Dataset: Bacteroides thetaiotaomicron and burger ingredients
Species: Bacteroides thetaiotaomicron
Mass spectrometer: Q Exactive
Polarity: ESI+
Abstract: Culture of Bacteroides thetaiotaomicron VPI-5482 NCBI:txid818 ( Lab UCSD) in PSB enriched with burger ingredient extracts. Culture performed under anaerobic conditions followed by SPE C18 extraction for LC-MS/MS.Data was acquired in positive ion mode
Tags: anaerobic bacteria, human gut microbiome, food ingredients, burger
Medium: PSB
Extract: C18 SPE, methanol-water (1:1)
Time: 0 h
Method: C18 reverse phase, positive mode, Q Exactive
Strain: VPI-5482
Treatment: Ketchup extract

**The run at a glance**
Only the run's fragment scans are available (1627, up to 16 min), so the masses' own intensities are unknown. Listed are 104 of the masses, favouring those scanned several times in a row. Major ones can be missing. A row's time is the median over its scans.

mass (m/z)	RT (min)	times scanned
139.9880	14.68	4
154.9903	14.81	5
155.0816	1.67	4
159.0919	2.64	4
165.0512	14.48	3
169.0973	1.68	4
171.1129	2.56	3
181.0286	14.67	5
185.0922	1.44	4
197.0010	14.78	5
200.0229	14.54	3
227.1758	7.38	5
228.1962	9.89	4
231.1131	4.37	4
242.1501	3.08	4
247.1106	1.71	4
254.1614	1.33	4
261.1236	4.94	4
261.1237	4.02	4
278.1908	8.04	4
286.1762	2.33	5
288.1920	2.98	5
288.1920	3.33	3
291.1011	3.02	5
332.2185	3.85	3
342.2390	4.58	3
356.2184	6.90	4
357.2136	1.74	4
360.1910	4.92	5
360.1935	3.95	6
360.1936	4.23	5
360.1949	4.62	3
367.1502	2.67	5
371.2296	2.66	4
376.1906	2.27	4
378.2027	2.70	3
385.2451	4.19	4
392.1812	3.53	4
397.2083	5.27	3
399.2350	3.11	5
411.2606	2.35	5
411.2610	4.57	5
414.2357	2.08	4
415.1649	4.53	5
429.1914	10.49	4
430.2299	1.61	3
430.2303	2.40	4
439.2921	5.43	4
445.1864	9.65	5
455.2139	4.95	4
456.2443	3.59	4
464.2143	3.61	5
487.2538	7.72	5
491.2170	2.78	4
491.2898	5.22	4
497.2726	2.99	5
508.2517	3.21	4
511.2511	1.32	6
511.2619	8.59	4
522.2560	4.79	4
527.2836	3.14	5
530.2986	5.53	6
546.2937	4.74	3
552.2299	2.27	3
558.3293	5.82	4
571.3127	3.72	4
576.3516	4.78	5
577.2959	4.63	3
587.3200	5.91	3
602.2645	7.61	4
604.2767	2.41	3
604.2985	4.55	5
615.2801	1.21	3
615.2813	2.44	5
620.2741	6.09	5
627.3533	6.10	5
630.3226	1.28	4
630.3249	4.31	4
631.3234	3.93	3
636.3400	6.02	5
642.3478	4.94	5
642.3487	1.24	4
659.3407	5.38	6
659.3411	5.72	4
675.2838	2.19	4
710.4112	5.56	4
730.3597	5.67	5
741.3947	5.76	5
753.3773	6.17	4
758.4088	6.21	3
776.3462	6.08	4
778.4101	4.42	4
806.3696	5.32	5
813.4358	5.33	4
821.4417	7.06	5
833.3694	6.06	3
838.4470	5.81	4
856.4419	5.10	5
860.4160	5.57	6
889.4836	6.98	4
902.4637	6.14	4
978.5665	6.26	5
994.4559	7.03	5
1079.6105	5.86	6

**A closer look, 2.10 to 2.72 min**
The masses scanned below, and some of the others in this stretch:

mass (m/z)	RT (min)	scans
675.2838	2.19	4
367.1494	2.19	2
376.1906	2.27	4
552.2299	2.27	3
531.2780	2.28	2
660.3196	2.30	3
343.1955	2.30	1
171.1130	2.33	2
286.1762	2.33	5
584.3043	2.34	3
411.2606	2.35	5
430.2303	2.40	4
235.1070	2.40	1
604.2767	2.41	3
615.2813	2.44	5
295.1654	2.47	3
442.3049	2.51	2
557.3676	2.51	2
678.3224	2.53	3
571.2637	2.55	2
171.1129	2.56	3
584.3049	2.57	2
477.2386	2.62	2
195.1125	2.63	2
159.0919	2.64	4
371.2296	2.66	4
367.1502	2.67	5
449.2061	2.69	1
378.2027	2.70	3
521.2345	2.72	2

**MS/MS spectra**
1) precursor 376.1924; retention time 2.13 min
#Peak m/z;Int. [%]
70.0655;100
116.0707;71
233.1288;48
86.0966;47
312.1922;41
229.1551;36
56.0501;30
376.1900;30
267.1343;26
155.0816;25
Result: Ion C16H30N3O5S+, likely [M+H]+ of C16H29N3O5S; structure open.
Assigned peaks:
- 56.0501 C3H6N+
- 70.0655 C4H8N+
- 86.0966 C5H12N+
- 116.0707 C5H10NO2+
- 155.0816 C7H11N2O2+
- 229.1551 C11H21N2O3+
- 233.1288 C13H17N2O2+
- 267.1343 C13H19N2O4+
- 312.1922 C15H26N3O4+ loss of CH4OS
- 376.1900 C16H30N3O5S+ (precursor)

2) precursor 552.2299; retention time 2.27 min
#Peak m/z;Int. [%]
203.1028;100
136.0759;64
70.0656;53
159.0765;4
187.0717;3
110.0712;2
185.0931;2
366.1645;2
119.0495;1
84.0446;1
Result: Tentatively CC(NC(=O)C(N)CC(=O)O)C(=O)NC(Cc1ccc(O)cc1)C(=O)N1CCCC1C(=O)NC(CO)C(=O)O or a related isomer (C24H33N5O10, [M+H]+). Likely class: Polypeptides.
Assigned peaks:
- 70.0656 C4H8N+
- 136.0759 C8H10NO+
- 203.1028 C8H15N2O4+
Ranked candidates for C24H33N5O10 [M+H]+:
- CC(NC(=O)C(N)CC(=O)O)C(=O)NC(Cc1ccc(O)cc1)C(=O)N1CCCC1C(=O)NC(CO)C(=O)O 24%
- NCC(=O)NC(CCC(=O)O)C(=O)NC(Cc1ccc(O)cc1)C(=O)N1CCCC1C(=O)NC(CO)C(=O)O (in silico) 3%
- not listed 73%

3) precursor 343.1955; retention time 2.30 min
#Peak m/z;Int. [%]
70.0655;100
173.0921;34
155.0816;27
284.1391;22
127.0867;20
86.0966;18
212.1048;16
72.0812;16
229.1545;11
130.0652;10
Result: Small ions: 173.0921 C7H13N2O3+, 130.0652 C9H8N+, 127.0867 C6H11N2O+, 86.0966 C5H12N+, 72.0812 C4H10N+, 70.0655 C4H8N+. No confident formula. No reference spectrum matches.

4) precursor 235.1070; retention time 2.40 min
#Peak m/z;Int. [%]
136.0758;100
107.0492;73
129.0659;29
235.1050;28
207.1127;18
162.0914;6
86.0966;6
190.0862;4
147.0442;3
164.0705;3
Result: Tentatively cyclo(L-Tyr-Ala), CC1NC(=O)C(Cc2ccc(O)cc2)NC1=O or a related isomer (C12H14N2O3, [M+H]+). Likely class: Carboxylic acids and derivatives.
Assigned peaks:
- 107.0492 C7H7O+
- 129.0659 C5H9N2O2+
- 136.0758 C8H10NO+ loss of C4H5NO2
- 162.0914 C10H12NO+ loss of C2H3NO2
- 190.0862 C11H12NO2+ loss of CH3NO
- 207.1127 C11H15N2O2+ loss of CO

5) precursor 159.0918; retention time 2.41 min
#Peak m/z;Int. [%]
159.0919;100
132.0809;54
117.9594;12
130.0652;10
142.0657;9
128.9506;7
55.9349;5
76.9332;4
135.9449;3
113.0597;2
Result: Tentative composition C10H11N2+. This spectrum alone may not be enough to confirm it.
Assigned peaks:
- 130.0652 C9H8N+ loss of CH3N
- 132.0809 C9H10N+ loss of HCN
- 142.0657 C10H8N+ loss of NH3
- 159.0919 C10H11N2+ (precursor)
Ranked candidates for C10H10N2 [M+H]+:
- 1,2,3,4-tetrahydropyrrolo[2,3-b]indole, c1ccc2c3c([nH]c2c1)NCC3 11%
- not listed 89%

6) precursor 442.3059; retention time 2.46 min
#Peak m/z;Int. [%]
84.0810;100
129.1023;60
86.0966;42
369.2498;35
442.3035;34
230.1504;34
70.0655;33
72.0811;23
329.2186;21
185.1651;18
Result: Small ions: 129.1023 C6H13N2O+, 86.0966 C5H12N+, 84.0810 C5H10N+, 72.0811 C4H10N+, 70.0655 C4H8N+. No confident formula. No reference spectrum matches.

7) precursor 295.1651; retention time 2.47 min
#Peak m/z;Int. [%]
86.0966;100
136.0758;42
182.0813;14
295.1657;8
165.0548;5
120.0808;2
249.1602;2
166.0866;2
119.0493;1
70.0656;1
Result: Tentatively H-Leu-Tyr-OH, CC(C)CC(N)C(=O)NC(Cc1ccc(O)cc1)C(=O)O or a related isomer (C15H22N2O4, [M+H]+). Likely class: Carboxylic acids and derivatives.
Assigned peaks:
- 86.0966 C5H12N+
- 136.0758 C8H10NO+
- 165.0548 C9H9O3+
- 182.0813 C9H12NO3+
- 295.1657 C15H23N2O4+ (precursor)

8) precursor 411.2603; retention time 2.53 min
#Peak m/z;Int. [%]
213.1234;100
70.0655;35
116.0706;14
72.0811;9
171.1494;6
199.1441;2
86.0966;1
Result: Likely CC(C)C(N)C(=O)NC(C(=O)N1CCCC1C(=O)N1CCCC1C(=O)O)C(C)C or a close isomer (C20H34N4O5, [M+H]+). Likely class: Polypeptides.
Assigned peaks:
- 70.0655 C4H8N+
- 72.0811 C4H10N+
- 116.0706 C5H10NO2+
- 171.1494 C9H19N2O+
- 213.1234 C10H17N2O3+

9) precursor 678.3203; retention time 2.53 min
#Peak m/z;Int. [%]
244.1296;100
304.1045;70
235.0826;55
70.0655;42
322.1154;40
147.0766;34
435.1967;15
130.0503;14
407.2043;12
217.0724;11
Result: Tentative composition C29H44N9O10+. Likely class: Polypeptides.
Assigned peaks:
- 70.0655 C4H8N+
- 130.0503 C5H8NO3+
- 147.0766 C5H11N2O3+
- 217.0724 C10H9N4O2+
- 235.0826 C10H11N4O3+
- 244.1296 C10H18N3O4+

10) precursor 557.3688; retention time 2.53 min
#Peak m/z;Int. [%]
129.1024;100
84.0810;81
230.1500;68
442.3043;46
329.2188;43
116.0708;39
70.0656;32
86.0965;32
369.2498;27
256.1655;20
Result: Tentatively CCC(C)C(NC(=O)C(NC(=O)C(CCCCN)NC(=O)C(N)C(C)O)C(C)C)C(=O)N1CCCC1C(=O)O or a related isomer (C26H48N6O7, [M+H]+).
Assigned peaks:
- 70.0656 C4H8N+
- 84.0810 C5H10N+
- 86.0965 C5H12N+
- 116.0708 C5H10NO2+
- 129.1024 C6H13N2O+
- 230.1500 C10H20N3O3+
- 256.1655 C12H22N3O3+
- 329.2188 C15H29N4O4+
- 369.2498 C18H33N4O4+
Ranked candidates for C26H48N6O7 [M+H]+:
- CCC(C)C(NC(=O)C(NC(=O)C(CCCCN)NC(=O)C(N)C(C)O)C(C)C)C(=O)N1CCCC1C(=O)O 14%
- not listed 86%

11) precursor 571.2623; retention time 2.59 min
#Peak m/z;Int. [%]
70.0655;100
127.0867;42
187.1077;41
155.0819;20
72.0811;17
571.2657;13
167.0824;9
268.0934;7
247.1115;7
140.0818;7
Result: Small ions: 155.0819 C7H11N2O2+, 140.0818 C6H10N3O+, 127.0867 C6H11N2O+, 72.0811 C4H10N+, 70.0655 C4H8N+. No confident formula. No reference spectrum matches.

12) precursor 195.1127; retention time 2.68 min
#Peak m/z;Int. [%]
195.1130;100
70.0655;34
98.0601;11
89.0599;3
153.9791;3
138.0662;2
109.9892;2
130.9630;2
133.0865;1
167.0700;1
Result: Tentatively O=C1C2CCCN2C(=O)C2CCCN12 or a related isomer (C10H14N2O2, [M+H]+). Likely class: Carboxylic acids and derivatives.
Assigned peaks:
- 70.0655 C4H8N+
- 98.0601 C5H8NO+ loss of C5H7NO
- 195.1130 C10H15N2O2+ (precursor)

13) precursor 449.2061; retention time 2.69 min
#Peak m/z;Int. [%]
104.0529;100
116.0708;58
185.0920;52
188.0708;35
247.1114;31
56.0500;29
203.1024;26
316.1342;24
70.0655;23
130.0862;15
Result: Tentatively CSCCC(NC(=O)C(NC(=O)C(N)C(C)O)C(C)O)C(=O)N1CCCC1C(=O)O or a related isomer (C18H32N4O7S, [M+H]+). Likely class: Carboxylic acids and derivatives.
Assigned peaks:
- 56.0500 C3H6N+
- 70.0655 C4H8N+
- 104.0529 C4H10NS+
- 116.0708 C5H10NO2+
- 130.0862 C6H12NO2+
- 185.0920 C8H13N2O3+
- 188.0708 C11H10NO2+
- 203.1024 C8H15N2O4+
- 247.1114 C10H19N2O3S+
- 316.1342 C15H24O5S+•

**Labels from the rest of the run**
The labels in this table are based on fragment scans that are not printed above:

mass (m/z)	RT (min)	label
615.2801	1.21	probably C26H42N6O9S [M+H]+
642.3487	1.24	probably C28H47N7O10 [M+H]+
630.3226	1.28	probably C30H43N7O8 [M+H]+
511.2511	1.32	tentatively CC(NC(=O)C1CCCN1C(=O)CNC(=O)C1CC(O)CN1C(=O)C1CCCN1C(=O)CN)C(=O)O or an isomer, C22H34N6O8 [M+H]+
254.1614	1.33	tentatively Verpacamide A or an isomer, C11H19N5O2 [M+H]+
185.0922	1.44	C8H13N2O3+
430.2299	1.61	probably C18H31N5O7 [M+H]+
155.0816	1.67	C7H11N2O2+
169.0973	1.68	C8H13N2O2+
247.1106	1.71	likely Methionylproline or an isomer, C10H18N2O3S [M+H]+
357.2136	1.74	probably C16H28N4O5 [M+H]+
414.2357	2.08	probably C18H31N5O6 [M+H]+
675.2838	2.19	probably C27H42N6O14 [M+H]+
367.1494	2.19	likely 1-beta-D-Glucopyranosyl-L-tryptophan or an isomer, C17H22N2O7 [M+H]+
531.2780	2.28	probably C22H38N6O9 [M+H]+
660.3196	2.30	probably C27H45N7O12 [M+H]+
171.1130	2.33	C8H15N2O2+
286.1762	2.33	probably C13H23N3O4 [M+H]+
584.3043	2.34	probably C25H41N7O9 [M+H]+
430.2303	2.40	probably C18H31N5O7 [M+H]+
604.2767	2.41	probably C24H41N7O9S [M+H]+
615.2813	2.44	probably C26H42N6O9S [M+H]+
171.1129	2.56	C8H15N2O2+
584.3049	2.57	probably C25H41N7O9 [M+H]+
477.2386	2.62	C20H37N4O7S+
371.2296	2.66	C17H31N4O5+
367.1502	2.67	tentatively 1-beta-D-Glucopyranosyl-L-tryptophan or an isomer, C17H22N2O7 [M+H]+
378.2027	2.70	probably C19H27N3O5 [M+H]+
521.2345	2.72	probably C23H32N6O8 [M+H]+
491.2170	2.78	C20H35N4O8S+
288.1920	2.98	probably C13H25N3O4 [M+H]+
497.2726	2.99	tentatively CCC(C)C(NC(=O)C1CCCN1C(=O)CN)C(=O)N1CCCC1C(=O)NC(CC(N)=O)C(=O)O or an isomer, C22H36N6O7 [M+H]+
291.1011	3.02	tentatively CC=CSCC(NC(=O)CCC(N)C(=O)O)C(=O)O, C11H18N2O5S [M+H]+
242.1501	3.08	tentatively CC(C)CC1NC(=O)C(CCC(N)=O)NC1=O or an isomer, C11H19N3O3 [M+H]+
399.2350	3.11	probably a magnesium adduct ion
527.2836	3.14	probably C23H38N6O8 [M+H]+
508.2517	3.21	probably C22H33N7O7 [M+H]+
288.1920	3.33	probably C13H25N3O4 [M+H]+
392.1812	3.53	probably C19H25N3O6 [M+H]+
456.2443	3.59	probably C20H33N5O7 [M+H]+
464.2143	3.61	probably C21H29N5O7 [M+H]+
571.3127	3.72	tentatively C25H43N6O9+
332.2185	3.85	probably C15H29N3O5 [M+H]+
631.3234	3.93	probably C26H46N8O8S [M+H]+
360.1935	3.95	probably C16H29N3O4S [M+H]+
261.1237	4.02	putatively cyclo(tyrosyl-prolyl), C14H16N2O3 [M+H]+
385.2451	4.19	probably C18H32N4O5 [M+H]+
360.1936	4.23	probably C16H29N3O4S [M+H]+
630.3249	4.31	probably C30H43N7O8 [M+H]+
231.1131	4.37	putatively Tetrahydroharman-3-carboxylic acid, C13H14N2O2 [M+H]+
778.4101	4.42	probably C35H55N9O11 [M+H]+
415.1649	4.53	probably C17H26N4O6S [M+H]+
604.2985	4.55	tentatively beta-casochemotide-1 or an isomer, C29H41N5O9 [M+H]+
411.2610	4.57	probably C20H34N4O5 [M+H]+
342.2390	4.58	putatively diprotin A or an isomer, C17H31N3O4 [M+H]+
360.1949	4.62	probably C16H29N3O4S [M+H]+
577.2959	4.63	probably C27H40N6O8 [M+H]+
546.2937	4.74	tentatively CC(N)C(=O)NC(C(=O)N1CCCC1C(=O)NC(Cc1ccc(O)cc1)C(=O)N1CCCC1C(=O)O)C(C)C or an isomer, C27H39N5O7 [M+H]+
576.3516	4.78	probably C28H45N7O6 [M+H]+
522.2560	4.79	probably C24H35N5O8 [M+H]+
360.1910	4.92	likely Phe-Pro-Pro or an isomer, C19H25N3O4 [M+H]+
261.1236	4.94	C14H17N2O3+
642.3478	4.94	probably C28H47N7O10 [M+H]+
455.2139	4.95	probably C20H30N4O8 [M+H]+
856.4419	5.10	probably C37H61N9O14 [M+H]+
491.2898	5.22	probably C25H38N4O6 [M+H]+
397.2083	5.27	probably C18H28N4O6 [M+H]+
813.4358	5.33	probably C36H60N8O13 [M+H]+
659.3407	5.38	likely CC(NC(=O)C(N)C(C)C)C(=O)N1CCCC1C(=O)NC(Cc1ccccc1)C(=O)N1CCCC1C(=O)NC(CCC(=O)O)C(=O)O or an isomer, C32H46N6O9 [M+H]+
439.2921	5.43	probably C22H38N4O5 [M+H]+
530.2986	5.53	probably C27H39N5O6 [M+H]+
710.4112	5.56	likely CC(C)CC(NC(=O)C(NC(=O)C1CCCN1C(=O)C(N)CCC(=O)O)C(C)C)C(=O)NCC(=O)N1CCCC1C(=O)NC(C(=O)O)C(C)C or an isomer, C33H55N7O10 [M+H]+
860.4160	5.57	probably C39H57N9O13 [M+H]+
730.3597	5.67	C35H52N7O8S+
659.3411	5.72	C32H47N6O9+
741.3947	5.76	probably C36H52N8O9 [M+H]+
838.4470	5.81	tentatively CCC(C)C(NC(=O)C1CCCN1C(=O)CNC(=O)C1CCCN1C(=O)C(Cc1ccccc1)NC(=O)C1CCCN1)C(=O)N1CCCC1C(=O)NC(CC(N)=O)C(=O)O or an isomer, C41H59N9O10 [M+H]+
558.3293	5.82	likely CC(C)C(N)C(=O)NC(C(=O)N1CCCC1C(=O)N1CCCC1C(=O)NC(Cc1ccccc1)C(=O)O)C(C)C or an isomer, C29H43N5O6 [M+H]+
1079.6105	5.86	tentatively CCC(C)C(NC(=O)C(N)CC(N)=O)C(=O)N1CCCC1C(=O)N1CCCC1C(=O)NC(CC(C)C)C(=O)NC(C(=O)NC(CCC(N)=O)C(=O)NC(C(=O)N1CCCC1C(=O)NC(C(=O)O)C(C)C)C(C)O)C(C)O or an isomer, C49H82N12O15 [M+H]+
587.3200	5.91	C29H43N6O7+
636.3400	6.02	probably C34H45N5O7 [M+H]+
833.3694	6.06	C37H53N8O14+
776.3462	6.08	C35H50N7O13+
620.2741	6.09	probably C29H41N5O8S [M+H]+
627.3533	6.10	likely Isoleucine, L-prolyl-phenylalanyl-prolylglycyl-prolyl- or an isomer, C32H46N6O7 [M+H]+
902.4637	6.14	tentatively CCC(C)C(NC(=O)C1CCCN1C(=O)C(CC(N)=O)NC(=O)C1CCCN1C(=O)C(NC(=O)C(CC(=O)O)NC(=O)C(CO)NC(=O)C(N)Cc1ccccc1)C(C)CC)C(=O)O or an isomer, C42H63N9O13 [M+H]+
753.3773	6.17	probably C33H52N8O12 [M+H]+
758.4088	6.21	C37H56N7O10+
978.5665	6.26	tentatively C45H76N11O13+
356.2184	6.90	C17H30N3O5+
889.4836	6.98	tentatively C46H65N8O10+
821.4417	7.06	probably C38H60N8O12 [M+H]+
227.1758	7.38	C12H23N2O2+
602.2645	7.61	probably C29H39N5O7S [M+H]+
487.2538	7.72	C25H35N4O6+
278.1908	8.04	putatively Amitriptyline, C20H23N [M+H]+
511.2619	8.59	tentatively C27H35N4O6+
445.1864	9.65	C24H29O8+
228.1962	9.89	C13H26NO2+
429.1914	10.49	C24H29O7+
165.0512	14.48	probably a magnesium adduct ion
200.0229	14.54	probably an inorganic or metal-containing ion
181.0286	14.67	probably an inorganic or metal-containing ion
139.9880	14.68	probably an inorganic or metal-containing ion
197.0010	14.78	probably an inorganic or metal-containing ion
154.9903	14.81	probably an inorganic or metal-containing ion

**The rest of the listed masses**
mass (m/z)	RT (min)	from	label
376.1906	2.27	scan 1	probably C16H29N3O5S [M+H]+
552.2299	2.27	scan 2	tentatively CC(NC(=O)C(N)CC(=O)O)C(=O)NC(Cc1ccc(O)cc1)C(=O)N1CCCC1C(=O)NC(CO)C(=O)O or an isomer, C24H33N5O10 [M+H]+
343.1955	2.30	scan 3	unknown
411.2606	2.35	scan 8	likely CC(C)C(N)C(=O)NC(C(=O)N1CCCC1C(=O)N1CCCC1C(=O)O)C(C)C or an isomer, C20H34N4O5 [M+H]+
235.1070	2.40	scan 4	tentatively cyclo(L-Tyr-Ala) or an isomer, C12H14N2O3 [M+H]+
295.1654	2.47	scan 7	tentatively H-Leu-Tyr-OH or an isomer, C15H22N2O4 [M+H]+
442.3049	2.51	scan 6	unknown
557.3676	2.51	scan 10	tentatively CCC(C)C(NC(=O)C(NC(=O)C(CCCCN)NC(=O)C(N)C(C)O)C(C)C)C(=O)N1CCCC1C(=O)O or an isomer, C26H48N6O7 [M+H]+
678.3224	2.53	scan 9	tentatively C29H44N9O10+
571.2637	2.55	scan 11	unknown
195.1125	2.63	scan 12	tentatively O=C1C2CCCN2C(=O)C2CCCN12 or an isomer, C10H14N2O2 [M+H]+
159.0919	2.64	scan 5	tentatively C10H11N2+
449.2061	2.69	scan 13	tentatively CSCCC(NC(=O)C(NC(=O)C(N)C(C)O)C(C)O)C(=O)N1CCCC1C(=O)O or an isomer, C18H32N4O7S [M+H]+
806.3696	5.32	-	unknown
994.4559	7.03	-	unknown